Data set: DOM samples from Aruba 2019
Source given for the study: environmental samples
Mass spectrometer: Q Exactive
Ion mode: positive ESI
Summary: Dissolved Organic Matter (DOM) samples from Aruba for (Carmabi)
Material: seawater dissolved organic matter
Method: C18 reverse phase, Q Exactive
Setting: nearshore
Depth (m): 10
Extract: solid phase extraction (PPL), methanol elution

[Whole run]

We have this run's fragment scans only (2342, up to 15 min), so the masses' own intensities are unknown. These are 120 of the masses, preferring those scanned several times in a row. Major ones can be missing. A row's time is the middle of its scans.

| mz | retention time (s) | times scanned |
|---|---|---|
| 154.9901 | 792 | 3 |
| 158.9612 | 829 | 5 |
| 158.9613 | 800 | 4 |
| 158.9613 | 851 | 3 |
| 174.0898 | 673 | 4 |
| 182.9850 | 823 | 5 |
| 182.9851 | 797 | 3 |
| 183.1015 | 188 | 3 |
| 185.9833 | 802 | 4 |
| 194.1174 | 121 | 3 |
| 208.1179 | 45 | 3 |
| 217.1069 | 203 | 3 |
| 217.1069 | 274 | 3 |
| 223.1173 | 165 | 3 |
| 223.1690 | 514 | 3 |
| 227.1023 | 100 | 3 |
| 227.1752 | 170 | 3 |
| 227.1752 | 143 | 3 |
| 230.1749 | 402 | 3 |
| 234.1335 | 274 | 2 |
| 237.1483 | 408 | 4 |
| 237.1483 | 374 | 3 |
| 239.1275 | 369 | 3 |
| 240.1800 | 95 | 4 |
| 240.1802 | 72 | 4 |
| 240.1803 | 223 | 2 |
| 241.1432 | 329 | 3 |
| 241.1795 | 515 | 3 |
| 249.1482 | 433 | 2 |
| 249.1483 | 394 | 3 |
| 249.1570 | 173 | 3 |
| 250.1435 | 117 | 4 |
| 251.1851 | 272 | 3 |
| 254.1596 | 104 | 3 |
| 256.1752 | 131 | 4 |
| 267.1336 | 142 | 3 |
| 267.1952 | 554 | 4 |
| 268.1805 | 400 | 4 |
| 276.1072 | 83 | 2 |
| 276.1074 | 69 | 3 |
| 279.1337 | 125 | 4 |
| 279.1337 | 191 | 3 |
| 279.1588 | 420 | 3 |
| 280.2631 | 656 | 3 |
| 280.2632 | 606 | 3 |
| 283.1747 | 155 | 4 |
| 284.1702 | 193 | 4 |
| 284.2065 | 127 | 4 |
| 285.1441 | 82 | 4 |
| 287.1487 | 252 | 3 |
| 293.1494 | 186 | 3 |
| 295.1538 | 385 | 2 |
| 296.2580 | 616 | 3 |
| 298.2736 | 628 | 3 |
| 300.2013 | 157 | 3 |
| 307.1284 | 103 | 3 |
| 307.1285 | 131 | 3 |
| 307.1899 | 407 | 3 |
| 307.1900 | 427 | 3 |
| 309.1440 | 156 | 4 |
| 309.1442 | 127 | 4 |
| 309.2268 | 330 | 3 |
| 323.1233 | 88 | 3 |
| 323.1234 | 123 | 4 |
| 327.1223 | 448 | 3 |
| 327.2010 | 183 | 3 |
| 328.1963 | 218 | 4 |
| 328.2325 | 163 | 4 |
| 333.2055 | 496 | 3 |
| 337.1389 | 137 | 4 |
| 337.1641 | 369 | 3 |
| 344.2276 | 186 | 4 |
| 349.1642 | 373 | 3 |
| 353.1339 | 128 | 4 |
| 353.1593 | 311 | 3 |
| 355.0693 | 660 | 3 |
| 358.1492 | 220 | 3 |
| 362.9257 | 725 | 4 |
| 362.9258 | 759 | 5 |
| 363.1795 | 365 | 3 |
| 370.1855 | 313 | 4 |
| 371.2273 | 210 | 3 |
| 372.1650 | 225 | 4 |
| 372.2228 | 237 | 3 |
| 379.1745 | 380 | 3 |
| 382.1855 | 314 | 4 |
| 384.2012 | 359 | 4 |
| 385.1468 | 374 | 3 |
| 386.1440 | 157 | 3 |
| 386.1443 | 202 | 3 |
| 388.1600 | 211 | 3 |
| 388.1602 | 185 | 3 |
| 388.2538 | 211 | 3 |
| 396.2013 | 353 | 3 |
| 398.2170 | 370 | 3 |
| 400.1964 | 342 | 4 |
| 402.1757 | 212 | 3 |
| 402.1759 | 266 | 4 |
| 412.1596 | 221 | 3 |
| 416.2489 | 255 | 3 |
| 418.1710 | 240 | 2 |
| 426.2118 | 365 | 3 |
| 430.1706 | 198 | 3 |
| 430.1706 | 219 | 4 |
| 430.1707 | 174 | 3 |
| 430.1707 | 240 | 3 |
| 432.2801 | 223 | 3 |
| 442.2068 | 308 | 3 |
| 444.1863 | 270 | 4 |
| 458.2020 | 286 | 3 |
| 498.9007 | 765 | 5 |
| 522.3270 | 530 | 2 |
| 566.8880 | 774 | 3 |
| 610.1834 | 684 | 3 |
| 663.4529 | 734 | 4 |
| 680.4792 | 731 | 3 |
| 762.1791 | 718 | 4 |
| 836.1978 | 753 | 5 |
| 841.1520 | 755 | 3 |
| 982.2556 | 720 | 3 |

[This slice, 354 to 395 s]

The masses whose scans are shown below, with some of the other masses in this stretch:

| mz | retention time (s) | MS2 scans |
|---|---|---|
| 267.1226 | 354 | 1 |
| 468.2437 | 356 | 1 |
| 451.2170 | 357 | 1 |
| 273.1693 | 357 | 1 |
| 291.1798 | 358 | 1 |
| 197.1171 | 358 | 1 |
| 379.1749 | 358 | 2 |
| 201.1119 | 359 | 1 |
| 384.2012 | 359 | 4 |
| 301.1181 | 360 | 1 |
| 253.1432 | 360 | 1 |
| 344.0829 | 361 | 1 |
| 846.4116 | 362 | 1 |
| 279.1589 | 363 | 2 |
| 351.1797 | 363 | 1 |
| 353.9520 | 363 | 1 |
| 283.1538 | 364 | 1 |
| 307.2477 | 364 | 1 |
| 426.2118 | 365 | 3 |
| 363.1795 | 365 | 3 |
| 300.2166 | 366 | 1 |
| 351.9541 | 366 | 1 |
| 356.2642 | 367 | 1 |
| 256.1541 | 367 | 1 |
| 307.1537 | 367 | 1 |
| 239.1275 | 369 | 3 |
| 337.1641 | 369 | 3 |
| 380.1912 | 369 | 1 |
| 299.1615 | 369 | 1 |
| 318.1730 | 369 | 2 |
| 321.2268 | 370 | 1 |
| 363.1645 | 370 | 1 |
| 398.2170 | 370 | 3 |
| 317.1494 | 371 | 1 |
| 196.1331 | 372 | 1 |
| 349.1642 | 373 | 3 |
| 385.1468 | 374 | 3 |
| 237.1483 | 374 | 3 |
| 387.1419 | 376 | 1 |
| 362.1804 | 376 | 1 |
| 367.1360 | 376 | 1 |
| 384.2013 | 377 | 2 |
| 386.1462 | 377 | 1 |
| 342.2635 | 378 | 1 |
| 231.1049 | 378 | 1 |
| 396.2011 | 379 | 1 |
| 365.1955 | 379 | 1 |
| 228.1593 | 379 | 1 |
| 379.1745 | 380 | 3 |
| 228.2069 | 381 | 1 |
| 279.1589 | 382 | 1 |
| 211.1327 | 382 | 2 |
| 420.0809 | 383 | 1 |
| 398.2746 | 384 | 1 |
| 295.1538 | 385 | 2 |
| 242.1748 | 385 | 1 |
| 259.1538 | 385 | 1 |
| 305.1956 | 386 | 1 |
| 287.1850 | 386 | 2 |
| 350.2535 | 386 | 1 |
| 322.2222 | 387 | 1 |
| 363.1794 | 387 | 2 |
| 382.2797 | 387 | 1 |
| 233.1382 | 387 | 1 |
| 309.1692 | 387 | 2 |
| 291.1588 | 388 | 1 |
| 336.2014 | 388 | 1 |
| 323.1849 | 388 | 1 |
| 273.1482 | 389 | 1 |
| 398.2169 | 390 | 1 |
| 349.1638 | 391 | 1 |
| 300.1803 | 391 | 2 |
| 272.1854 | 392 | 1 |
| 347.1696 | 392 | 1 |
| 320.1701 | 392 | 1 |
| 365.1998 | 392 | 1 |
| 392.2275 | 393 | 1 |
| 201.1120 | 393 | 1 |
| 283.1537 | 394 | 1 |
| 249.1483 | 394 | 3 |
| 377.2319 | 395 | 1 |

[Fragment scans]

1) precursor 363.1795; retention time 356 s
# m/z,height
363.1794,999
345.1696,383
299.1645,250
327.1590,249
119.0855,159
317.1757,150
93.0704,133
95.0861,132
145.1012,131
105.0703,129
Ion formula C20H27O6+; adduct and structure open. Confidence 1.00.
Annotated peaks:
  93.0704 C7H9+
  95.0861 C7H11+
  105.0703 C8H9+
  119.0855 C9H11+
  145.1012 C11H13+
  299.1645 C19H23O3+ loss of CH2O2 + H2O
  317.1757 C19H25O4+ loss of CH2O2
  327.1590 C20H23O4+ loss of 2 H2O
  345.1696 C20H25O5+ loss of H2O
  363.1794 C20H27O6+ (precursor)

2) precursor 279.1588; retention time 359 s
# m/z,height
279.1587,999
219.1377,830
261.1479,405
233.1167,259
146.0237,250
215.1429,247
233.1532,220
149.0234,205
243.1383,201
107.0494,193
Ion formula C16H23O4+; adduct and structure open. Confidence 1.00.
Annotated peaks:
  107.0494 C7H7O+ loss of C9H16O3
  149.0234 C8H5O3+ loss of C8H18O
  215.1429 C15H19O+ loss of CH2O2 + H2O
  219.1377 C14H19O2+ loss of C2H4O2
  233.1167 C14H17O3+ loss of C2H6O
  233.1532 C15H21O2+ loss of CH2O2
  243.1383 C16H19O2+ loss of 2 H2O
  261.1479 C16H21O3+ loss of H2O
  279.1587 C16H23O4+ (precursor)

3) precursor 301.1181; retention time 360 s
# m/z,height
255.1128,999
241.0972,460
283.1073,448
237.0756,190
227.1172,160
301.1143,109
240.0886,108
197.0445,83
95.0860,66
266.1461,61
C16H17N2O4+; most likely C16H16N2O4 as [M+H]+. No structure assigned. Confidence 0.80.
Annotated peaks:
  95.0860 C7H11+
  227.1172 C14H15N2O+ loss of C2H2O3
  240.0886 C14H12N2O2+•
  241.0972 C14H13N2O2+ loss of C2H4O2
  255.1128 C15H15N2O2+ loss of CH2O2
  283.1073 C16H15N2O3+ loss of H2O
Candidates for C16H16N2O4 [M+H]+, with the chance of each:
  C=CC1=C(C)C(=CC2=C(C)C(=CCC(=O)O)C(=O)N2)NC1=O (in silico) 5%
  C=CC1=C(C)C(=O)NC1=CC1=C(C)C(=CCC(=O)O)C(=O)N1 (in silico) 5%
  other 90%

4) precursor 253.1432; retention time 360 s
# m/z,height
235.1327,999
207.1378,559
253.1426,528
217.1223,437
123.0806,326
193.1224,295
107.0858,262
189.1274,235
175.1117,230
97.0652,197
C14H21O4+; most likely C14H20O4 as [M+H]+. No structure assigned. Confidence 0.86.
Annotated peaks:
  97.0652 C6H9O+ loss of C8H12O3
  107.0858 C8H11+ loss of C6H10O4
  123.0806 C8H11O+ loss of C6H10O3
  175.1117 C12H15O+ loss of C2H6O3
  189.1274 C13H17O+ loss of CH2O2 + H2O
  193.1224 C12H17O2+ loss of C2H4O2
  207.1378 C13H19O2+ loss of CH2O2
  217.1223 C14H17O2+ loss of 2 H2O
  235.1327 C14H19O3+ loss of H2O
  253.1426 C14H21O4+ (precursor)

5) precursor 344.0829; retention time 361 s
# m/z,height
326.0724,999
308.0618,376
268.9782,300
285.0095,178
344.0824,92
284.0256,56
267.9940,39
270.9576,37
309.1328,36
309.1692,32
Mass differences fit H2O to 326.0724, 2 H2O to 308.0618, C3H9N to 285.0095. Candidate ion formulas, none certain: C11H22NO7S2+ 0.08.

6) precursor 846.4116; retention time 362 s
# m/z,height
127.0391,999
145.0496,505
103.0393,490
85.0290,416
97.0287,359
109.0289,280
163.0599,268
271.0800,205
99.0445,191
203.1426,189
C40H64NO18+; most likely C40H60O18 as [M+NH4]+. No structure assigned. Confidence 0.87.
Annotated peaks:
  85.0290 C4H5O2+
  97.0287 C5H5O2+
  99.0445 C5H7O2+
  103.0393 C4H7O3+
  109.0289 C6H5O2+
  127.0391 C6H7O3+
  145.0496 C6H9O4+
  163.0599 C6H11O5+
  203.1426 C14H19O+

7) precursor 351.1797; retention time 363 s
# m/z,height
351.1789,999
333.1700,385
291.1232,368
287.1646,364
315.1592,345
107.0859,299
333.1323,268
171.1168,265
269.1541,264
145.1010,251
C19H27O6+; most likely C19H26O6 as [M+H]+. No structure assigned. Confidence 0.87.
Annotated peaks:
  107.0859 C8H11+
  145.1010 C11H13+
  171.1168 C13H15+ loss of C6H12O6
  269.1541 C18H21O2+
  287.1646 C18H23O3+ loss of CH2O2 + H2O
  291.1232 C16H19O5+ loss of C3H8O
  315.1592 C19H23O4+ loss of 2 H2O
  333.1700 C19H25O5+ loss of H2O
  351.1789 C19H27O6+ (precursor)

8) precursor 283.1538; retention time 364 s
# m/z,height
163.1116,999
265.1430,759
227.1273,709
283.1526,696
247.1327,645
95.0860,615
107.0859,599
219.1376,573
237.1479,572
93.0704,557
C15H23O5+; most likely C15H22O5 as [M+H]+. No structure assigned. Confidence 0.77.
Annotated peaks:
  93.0704 C7H9+ loss of C8H14O5
  95.0860 C7H11+ loss of C8H12O5
  107.0859 C8H11+ loss of C7H12O5
  163.1116 C11H15O+ loss of C4H8O4
  219.1376 C14H19O2+ loss of CH2O2 + H2O
  227.1273 C12H19O4+ loss of C3H4O
  237.1479 C14H21O3+ loss of CH2O2
  247.1327 C15H19O3+ loss of 2 H2O
  265.1430 C15H21O4+ loss of H2O
  283.1526 C15H23O5+ (precursor)
Candidates for C15H22O5 [M+H]+, with the chance of each:
  2,5,8,11,14-Pentadecanepentone, CC(=O)CCC(=O)CCC(=O)CCC(=O)CCC(C)=O 7%
  CC1CCC2C(C)(C=O)OC3OC4(C)CCC1C32OO4 5%
  artemisinin, CC1CCC2C(C)C(=O)OC3OC4(C)CCC1C32OO4 5%
  other 83%

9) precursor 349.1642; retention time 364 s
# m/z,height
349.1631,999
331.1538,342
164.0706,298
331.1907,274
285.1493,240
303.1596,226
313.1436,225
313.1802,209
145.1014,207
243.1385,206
C19H25O6+; most likely C19H24O6 as [M+H]+. No structure assigned. Confidence 0.84.
Annotated peaks:
  145.1014 C11H13+
  243.1385 C16H19O2+ loss of C3H6O4
  285.1493 C18H21O3+ loss of CH2O2 + H2O
  303.1596 C18H23O4+ loss of CH2O2
  313.1436 C19H21O4+ loss of 2 H2O
  331.1538 C19H23O5+ loss of H2O
  349.1631 C19H25O6+ (precursor)

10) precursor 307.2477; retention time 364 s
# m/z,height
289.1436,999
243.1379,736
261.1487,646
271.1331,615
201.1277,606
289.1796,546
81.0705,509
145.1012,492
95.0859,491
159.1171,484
Ion formula probably C16H35O5+. The call may need more than this one scan.

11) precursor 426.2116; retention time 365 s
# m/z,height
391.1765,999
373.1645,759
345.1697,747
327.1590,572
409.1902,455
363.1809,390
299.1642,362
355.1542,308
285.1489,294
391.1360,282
Ion formula C21H32NO8+; adduct and structure open. This scan alone may not settle the call. Confidence 0.93.
Annotated peaks:
  285.1489 C18H21O3+
  299.1642 C19H23O3+
  327.1590 C20H23O4+
  345.1697 C20H25O5+
  355.1542 C21H23O5+
  363.1809 C20H27O6+ loss of CH5NO2
  373.1645 C21H25O6+ loss of 2 H2O + NH3
  391.1765 C21H27O7+ loss of H2O + NH3

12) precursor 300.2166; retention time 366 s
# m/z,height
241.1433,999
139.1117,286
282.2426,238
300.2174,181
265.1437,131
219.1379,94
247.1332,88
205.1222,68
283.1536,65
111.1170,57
Ion formula C16H30NO4+; adduct and structure open. Confidence 1.00. Class: Fatty Acyls.
Annotated peaks:
  111.1170 C8H15+ loss of C8H15NO4
  139.1117 C9H15O+ loss of C7H15NO3
  205.1222 C13H17O2+
  219.1379 C14H19O2+
  241.1433 C13H21O4+ loss of C3H9N
  300.2174 C16H30NO4+ (precursor)

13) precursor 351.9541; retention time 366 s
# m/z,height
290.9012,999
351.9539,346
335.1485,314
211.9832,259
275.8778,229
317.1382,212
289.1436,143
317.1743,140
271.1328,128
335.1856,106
Ion formula C11H16Br2NO2+; adduct and structure open. Confidence 0.90.
Annotated peaks:
  211.9832 C9H9BrO+•
  275.8778 C8H6Br2O+•
  290.9012 C9H9Br2O+ loss of C2H7NO
  351.9539 C11H16Br2NO2+ (precursor)

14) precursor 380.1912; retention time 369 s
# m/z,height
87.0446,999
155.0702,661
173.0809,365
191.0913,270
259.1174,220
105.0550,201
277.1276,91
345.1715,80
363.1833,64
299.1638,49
Likely CC(O)CC(=O)OC(C)CC(=O)OC(C)CC(=O)OC(C)CC(=O)O (C16H26O9, [M+NH4]+). Confidence 0.70. Class: Carboxylic acids and derivatives.
Annotated peaks:
  87.0446 C4H7O2+
  105.0550 C4H9O3+
  155.0702 C8H11O3+
  173.0809 C8H13O4+
  191.0913 C8H15O5+ loss of C8H15NO4
  259.1174 C12H19O6+ loss of C4H11NO3
  277.1276 C12H21O7+ loss of C4H9NO2
Candidates for C16H26O9 [M+NH4]+, with the chance of each:
  CC(O)CC(=O)OC(C)CC(=O)OC(C)CC(=O)OC(C)CC(=O)O 70%
  other 30%

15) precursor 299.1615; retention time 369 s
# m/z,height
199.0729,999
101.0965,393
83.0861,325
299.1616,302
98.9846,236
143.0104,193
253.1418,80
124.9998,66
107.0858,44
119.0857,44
Tentatively Bis(2-butoxyethyl) hydrogen phosphate, CCCCOCCOP(=O)(O)OCCOCCCC (C12H27O6P, [M+H]+). Confidence 0.60.
Annotated peaks:
  83.0861 C6H11+
  98.9846 H4O4P+
  101.0965 C6H13O+ loss of C6H15O5P
  107.0858 C8H11+
  119.0857 C9H11+
  124.9998 C2H6O4P+ loss of C10H22O2
  143.0104 C2H8O5P+ loss of C10H20O
  199.0729 C6H16O5P+ loss of C6H12O
  299.1616 C12H28O6P+ (precursor)
Candidates for C12H27O6P [M+H]+, with the chance of each:
  Bis(2-butoxyethyl) hydrogen phosphate, CCCCOCCOP(=O)(O)OCCOCCCC 60%
  other 40%

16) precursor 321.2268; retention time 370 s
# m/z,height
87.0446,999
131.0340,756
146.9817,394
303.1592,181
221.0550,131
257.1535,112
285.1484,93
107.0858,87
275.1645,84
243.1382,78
C16H33O6+; most likely C16H32O6 as [M+H]+. No structure assigned. Confidence 0.71.
Annotated peaks:
  87.0446 C4H7O2+
  107.0858 C8H11+
  131.0340 C5H7O4+

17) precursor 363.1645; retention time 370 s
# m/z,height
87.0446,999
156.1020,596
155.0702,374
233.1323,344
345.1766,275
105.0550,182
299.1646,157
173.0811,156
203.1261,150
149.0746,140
Appears at about the same time as scan 14, and together they fit one molecule, C16H26O9, as [M+NH4]+ there and [M+H]+ here. That would make the ion C16H27O9+.
Annotated peaks:
  87.0446 C4H7O2+
  105.0550 C4H9O3+
  155.0702 C8H11O3+
  173.0811 C8H13O4+ loss of C8H14O5
Candidates, with the chance of each:
  CC(O)CC(=O)OC(C)CC(=O)OC(C)CC(=O)OC(C)CC(=O)O as [M+H]+ 51%
  CC(O)CC(=O)OCC(O)C(COC(=O)CC(C)O)OC(=O)CC(C)O as [M+H-H2O]+ 5%
  other 44%

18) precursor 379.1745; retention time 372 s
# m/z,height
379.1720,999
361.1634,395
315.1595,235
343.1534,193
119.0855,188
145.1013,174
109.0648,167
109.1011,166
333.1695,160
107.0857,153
Mass differences fit H2O to 361.1634, 2 H2O to 343.1534, CH2O2 to 333.1695, CH2O2 + H2O to 315.1595. Low-mass fragments fit 145.1013 C11H13+, 119.0855 C9H11+, 109.1011 C8H13+, 109.0648 C7H9O+, 107.0857 C8H11+.

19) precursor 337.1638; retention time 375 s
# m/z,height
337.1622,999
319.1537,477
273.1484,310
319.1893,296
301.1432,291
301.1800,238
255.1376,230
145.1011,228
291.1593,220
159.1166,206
Mass differences fit H2O to 319.1537, 2 H2O to 301.1432, CH2O2 to 291.1593, CH2O2 + H2O to 273.1484. Low-mass fragments fit 159.1166 C12H15+, 145.1011 C11H13+.

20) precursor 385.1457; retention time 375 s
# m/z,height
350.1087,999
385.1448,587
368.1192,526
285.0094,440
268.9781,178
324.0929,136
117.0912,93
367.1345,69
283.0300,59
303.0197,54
Appears at about the same time as scan 14, and the two masses fit one molecule, C16H26O9, as [M+NH4]+ there and [M+Na]+ here. Going by this scan only: Mass differences fit NH3 to 368.1192, H2O + NH3 to 350.1087. Low-mass fragments fit 117.0912 C6H13O2+.

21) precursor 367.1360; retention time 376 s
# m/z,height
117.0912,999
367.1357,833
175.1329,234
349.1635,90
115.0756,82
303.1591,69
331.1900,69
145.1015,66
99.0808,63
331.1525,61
Ion formula probably C16H24NaO8+. Another ion of the same compound would help confirm this. Confidence 0.85.
Annotated peaks:
  99.0808 C6H11O+
  115.0756 C6H11O2+
  117.0912 C6H13O2+
  145.1015 C11H13+
  175.1329 C9H19O3+ loss of C7H5NaO5
  367.1357 C16H24NaO8+ (precursor)

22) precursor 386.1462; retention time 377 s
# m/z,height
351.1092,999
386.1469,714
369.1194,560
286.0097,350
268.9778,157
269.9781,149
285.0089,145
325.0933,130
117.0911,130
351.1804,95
Mass differences fit NH3 to 369.1194, H2O + NH3 to 351.1092. Low-mass fragments fit 117.0911 C6H13O2+.

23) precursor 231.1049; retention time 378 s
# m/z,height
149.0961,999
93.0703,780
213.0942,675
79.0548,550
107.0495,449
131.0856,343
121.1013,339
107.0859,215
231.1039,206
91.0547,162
C11H19O3S+; most likely C11H18O3S as [M+H]+. No structure assigned. Confidence 0.78.
Annotated peaks:
  79.0548 C6H7+ loss of C5H12O3S
  91.0547 C7H7+
  93.0703 C7H9+ loss of C4H10O3S
  107.0495 C7H7O+
  107.0859 C8H11+ loss of C3H8O3S
  121.1013 C9H13+ loss of C2H6O3S
  131.0856 C10H11+
  149.0961 C10H13O+
  213.0942 C11H17O2S+ loss of H2O
  231.1039 C11H19O3S+ (precursor)

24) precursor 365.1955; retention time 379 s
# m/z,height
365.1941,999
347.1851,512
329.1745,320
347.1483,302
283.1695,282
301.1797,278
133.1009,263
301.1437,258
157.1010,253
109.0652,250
C20H29O6+; most likely C20H28O6 as [M+H]+. No structure assigned. Confidence 0.88.
Annotated peaks:
  109.0652 C7H9O+
  133.1009 C10H13+
  157.1010 C12H13+
  283.1695 C19H23O2+
  301.1437 C18H21O4+
  301.1797 C19H25O3+ loss of CH2O2 + H2O
  329.1745 C20H25O4+ loss of 2 H2O
  347.1851 C20H27O5+ loss of H2O
  365.1941 C20H29O6+ (precursor)

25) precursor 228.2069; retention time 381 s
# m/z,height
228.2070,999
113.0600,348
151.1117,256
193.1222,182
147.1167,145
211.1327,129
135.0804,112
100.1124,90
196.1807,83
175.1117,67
Mass differences fit CH4O to 196.1807. Low-mass fragments fit 100.1124 C6H14N+.

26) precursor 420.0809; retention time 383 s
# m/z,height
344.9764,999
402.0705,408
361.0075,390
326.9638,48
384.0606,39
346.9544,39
Mass differences fit H2O to 402.0705, C3H9N to 361.0075.

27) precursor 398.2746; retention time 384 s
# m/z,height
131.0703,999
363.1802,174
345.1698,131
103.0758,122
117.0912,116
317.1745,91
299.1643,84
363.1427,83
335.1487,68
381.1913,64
C18H40NO8+; most likely C18H36O8 as [M+NH4]+. No structure assigned. Confidence 0.87.
Annotated peaks:
  103.0758 C5H11O2+
  117.0912 C6H13O2+
  131.0703 C6H11O3+
Candidates for C18H36O8 [M+NH4]+, with the chance of each:
  CC(O)COC(C)COC(C)COC(C)COC(C)COC(C)C(=O)O (in silico) 13%
  CC(O)COC(C)COC(C)COC(C)C(=O)OC(C)COC(C)CO 4%
  other 83%

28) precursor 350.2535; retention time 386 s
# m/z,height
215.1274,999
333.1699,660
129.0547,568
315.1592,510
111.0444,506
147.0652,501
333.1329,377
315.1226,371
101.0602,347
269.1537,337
Ion formula C17H36NO6+; adduct and structure open. This scan alone may not settle the call.

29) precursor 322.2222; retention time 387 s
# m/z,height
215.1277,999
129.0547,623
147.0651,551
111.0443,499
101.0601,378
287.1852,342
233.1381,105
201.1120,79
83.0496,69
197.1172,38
C15H32NO6+; most likely C15H28O6 as [M+NH4]+. No structure assigned. Confidence 0.99.
Annotated peaks:
  83.0496 C5H7O+
  101.0601 C5H9O2+
  111.0443 C6H7O2+
  129.0547 C6H9O3+
  147.0651 C6H11O4+ loss of C9H21NO2
  233.1381 C11H21O5+ loss of C4H11NO
  287.1852 C15H27O5+ loss of H2O + NH3

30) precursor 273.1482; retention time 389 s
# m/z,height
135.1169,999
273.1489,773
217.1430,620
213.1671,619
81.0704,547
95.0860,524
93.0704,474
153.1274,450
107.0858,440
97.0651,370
Ion formula probably C17H21O3+. Confidence 0.89.
Annotated peaks:
  81.0704 C6H9+ loss of C11H12O3
  93.0704 C7H9+ loss of C10H12O3
  95.0860 C7H11+ loss of C10H10O3
  97.0651 C6H9O+ loss of C11H12O2
  107.0858 C8H11+ loss of C9H10O3
  135.1169 C10H15+ loss of C7H6O3
  153.1274 C10H17O+ loss of C7H4O2
  273.1489 C17H21O3+ (precursor)

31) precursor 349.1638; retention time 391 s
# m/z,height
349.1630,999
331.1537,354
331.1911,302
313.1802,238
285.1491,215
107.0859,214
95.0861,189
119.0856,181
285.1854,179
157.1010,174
C19H25O6+; most likely C19H24O6 as [M+H]+. No structure assigned. Confidence 0.84.
Annotated peaks:
  95.0861 C7H11+
  107.0859 C8H11+
  119.0856 C9H11+
  157.1010 C12H13+ loss of C7H12O6
  285.1491 C18H21O3+ loss of CH2O2 + H2O
  331.1537 C19H23O5+ loss of H2O
  349.1630 C19H25O6+ (precursor)

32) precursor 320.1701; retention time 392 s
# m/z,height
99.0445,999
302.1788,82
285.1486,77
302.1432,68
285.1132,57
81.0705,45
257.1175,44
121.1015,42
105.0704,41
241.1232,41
Ion formula probably C14H26NO7+. The call may need more than this one scan. Confidence 0.69.
Annotated peaks:
  81.0705 C6H9+
  99.0445 C5H7O2+
  105.0704 C8H9+
  121.1015 C9H13+ loss of C5H13NO7

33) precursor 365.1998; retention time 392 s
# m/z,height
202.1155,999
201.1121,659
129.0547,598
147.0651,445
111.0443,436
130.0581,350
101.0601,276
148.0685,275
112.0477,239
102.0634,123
Low-mass fragments fit 147.0651 C6H11O4+, 129.0547 C6H9O3+, 111.0443 C6H7O2+, 101.0601 C5H9O2+.

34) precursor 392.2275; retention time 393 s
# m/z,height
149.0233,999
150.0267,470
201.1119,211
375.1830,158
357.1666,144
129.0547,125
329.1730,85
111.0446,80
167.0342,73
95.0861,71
C18H34NO8+; most likely C18H30O8 as [M+NH4]+. No structure assigned. Confidence 0.87.
Annotated peaks:
  95.0861 C7H11+
  111.0446 C6H7O2+
  129.0547 C6H9O3+
  149.0233 C8H5O3+
  167.0342 C8H7O4+
  201.1119 C10H17O4+ loss of C8H17NO4

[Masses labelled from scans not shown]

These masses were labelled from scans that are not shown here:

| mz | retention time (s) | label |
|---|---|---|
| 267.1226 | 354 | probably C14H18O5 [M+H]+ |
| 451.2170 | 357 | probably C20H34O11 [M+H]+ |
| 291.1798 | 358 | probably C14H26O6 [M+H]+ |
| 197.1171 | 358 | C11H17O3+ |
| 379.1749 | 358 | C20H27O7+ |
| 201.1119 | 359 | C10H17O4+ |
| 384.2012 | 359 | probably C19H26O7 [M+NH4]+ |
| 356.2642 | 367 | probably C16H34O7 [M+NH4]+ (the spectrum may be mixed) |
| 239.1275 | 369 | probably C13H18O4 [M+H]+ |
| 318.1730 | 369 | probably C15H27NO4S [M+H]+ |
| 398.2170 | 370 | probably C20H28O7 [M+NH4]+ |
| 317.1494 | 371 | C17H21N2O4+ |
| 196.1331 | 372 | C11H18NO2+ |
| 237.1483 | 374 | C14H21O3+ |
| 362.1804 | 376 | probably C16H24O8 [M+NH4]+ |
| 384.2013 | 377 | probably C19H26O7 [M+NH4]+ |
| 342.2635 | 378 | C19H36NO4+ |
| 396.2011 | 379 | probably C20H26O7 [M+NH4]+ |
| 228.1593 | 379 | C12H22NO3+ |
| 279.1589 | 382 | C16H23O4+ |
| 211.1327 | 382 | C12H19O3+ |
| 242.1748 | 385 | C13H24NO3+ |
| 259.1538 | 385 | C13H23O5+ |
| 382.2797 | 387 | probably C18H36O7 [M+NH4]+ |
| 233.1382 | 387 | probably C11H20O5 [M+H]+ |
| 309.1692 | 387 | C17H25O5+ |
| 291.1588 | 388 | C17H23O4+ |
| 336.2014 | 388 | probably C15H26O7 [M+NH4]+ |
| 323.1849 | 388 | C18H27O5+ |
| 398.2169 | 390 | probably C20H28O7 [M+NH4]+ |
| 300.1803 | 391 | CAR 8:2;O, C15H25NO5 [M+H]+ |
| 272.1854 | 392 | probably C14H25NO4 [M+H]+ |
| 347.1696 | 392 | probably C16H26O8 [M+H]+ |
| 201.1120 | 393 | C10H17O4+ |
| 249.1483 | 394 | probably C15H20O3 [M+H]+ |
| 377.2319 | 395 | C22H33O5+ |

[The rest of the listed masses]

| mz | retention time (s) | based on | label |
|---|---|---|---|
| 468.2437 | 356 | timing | probably [M+NH4]+ of the molecule that gives 451.2170 (C20H34O11) |
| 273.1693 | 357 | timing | probably [M+H-H2O]+ of the molecule that gives 291.1798 (C14H26O6) |
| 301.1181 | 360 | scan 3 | probably C16H16N2O4 [M+H]+ |
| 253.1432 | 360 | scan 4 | probably C14H20O4 [M+H]+ |
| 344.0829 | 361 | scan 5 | unlabelled |
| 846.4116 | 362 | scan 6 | probably C40H60O18 [M+NH4]+ |
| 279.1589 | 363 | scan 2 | C16H23O4+ |
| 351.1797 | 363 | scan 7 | probably C19H26O6 [M+H]+ |
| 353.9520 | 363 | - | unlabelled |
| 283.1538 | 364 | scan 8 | probably C15H22O5 [M+H]+ |
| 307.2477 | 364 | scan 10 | tentatively C16H35O5+ |
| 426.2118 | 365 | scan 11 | probably C21H32NO8+ |
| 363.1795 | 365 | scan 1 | C20H27O6+ |
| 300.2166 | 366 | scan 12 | C16H30NO4+ |
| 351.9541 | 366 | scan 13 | C11H16Br2NO2+ |
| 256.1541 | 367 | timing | probably [M+NH4]+ of the molecule that gives 239.1275 (C13H18O4) |
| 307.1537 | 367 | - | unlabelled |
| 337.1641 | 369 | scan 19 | unlabelled |
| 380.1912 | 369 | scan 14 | likely CC(O)CC(=O)OC(C)CC(=O)OC(C)CC(=O)OC(C)CC(=O)O, C16H26O9 [M+NH4]+ |
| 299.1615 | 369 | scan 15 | tentatively Bis(2-butoxyethyl) hydrogen phosphate, C12H27O6P [M+H]+, usually a lab contaminant |
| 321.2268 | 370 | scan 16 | probably C16H32O6 [M+H]+ |
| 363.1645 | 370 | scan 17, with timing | probably [M+H]+ of the molecule that gives 380.1912 (C16H26O9) |
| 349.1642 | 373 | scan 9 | probably C19H24O6 [M+H]+ |
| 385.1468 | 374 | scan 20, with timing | probably [M+Na]+ of the molecule that gives 380.1912 (C16H26O9) |
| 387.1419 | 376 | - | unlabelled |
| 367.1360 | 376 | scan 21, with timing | probably [M+Na]+ of the molecule that gives 362.1804 (C16H24O8) |
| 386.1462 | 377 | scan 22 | unlabelled |
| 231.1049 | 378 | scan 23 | probably C11H18O3S [M+H]+ |
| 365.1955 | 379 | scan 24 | probably C20H28O6 [M+H]+ |
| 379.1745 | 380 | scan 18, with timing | probably [M+H]+ of the molecule that gives 396.2011 (C20H26O7) |
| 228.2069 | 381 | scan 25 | unlabelled |
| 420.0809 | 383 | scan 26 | unlabelled |
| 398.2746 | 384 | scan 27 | probably C18H36O8 [M+NH4]+ |
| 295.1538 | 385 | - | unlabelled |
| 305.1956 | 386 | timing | probably [M+H]+ of the molecule that gives 322.2222 (C15H28O6) |
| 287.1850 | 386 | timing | probably [M+H-H2O]+ of the molecule that gives 322.2222 (C15H28O6) |
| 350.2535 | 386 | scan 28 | probably C17H36NO6+ |
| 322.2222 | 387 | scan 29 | probably C15H28O6 [M+NH4]+ |
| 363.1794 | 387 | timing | probably [M+H-H2O]+ of the molecule that gives 398.2169 (C20H28O7) |
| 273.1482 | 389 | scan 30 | tentatively C17H21O3+ |
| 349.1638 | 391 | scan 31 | probably C19H24O6 [M+H]+ |
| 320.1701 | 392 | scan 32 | tentatively C14H26NO7+ |
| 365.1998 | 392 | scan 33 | unlabelled |
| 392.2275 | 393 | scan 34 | probably C18H30O8 [M+NH4]+ |
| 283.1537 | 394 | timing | probably [M+H-NH3]+ of the molecule that gives 300.1803 (CAR 8:2;O) |

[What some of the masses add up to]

- At 357 s, 2 masses probably come from one molecule, C20H34O11: 451.2170 [M+H]+ and 468.2437 [M+NH4]+.
- At 358 s, 2 masses probably come from one molecule, C14H26O6: 291.1798 [M+H]+ and 273.1693 [M+H-H2O]+.
- At 369 s, 2 masses probably come from one molecule, C13H18O4: 239.1275 [M+H]+ and 256.1541 [M+NH4]+.
- At 369 s, 3 masses probably come from one molecule, likely CC(O)CC(=O)OC(C)CC(=O)OC(C)CC(=O)OC(C)CC(=O)O (C16H26O9): 380.1912 [M+NH4]+, 363.1645 [M+H]+ and 385.1468 [M+Na]+.
- At 376 s, 2 masses probably come from one molecule, C16H24O8: 362.1804 [M+NH4]+ and 367.1360 [M+Na]+.
- At 379 s, 2 masses probably come from one molecule, C20H26O7: 396.2011 [M+NH4]+ and 379.1745 [M+H]+.
- At 387 s, 3 masses probably come from one molecule, C15H28O6: 322.2222 [M+NH4]+, 305.1956 [M+H]+ and 287.1850 [M+H-H2O]+.
- At 390 s, 2 masses probably come from one molecule, C20H28O7: 398.2169 [M+NH4]+ and 363.1794 [M+H-H2O]+.
- At 391 s, 2 masses probably come from one molecule, CAR 8:2;O (C15H25NO5): 300.1803 [M+H]+ and 283.1537 [M+H-NH3]+.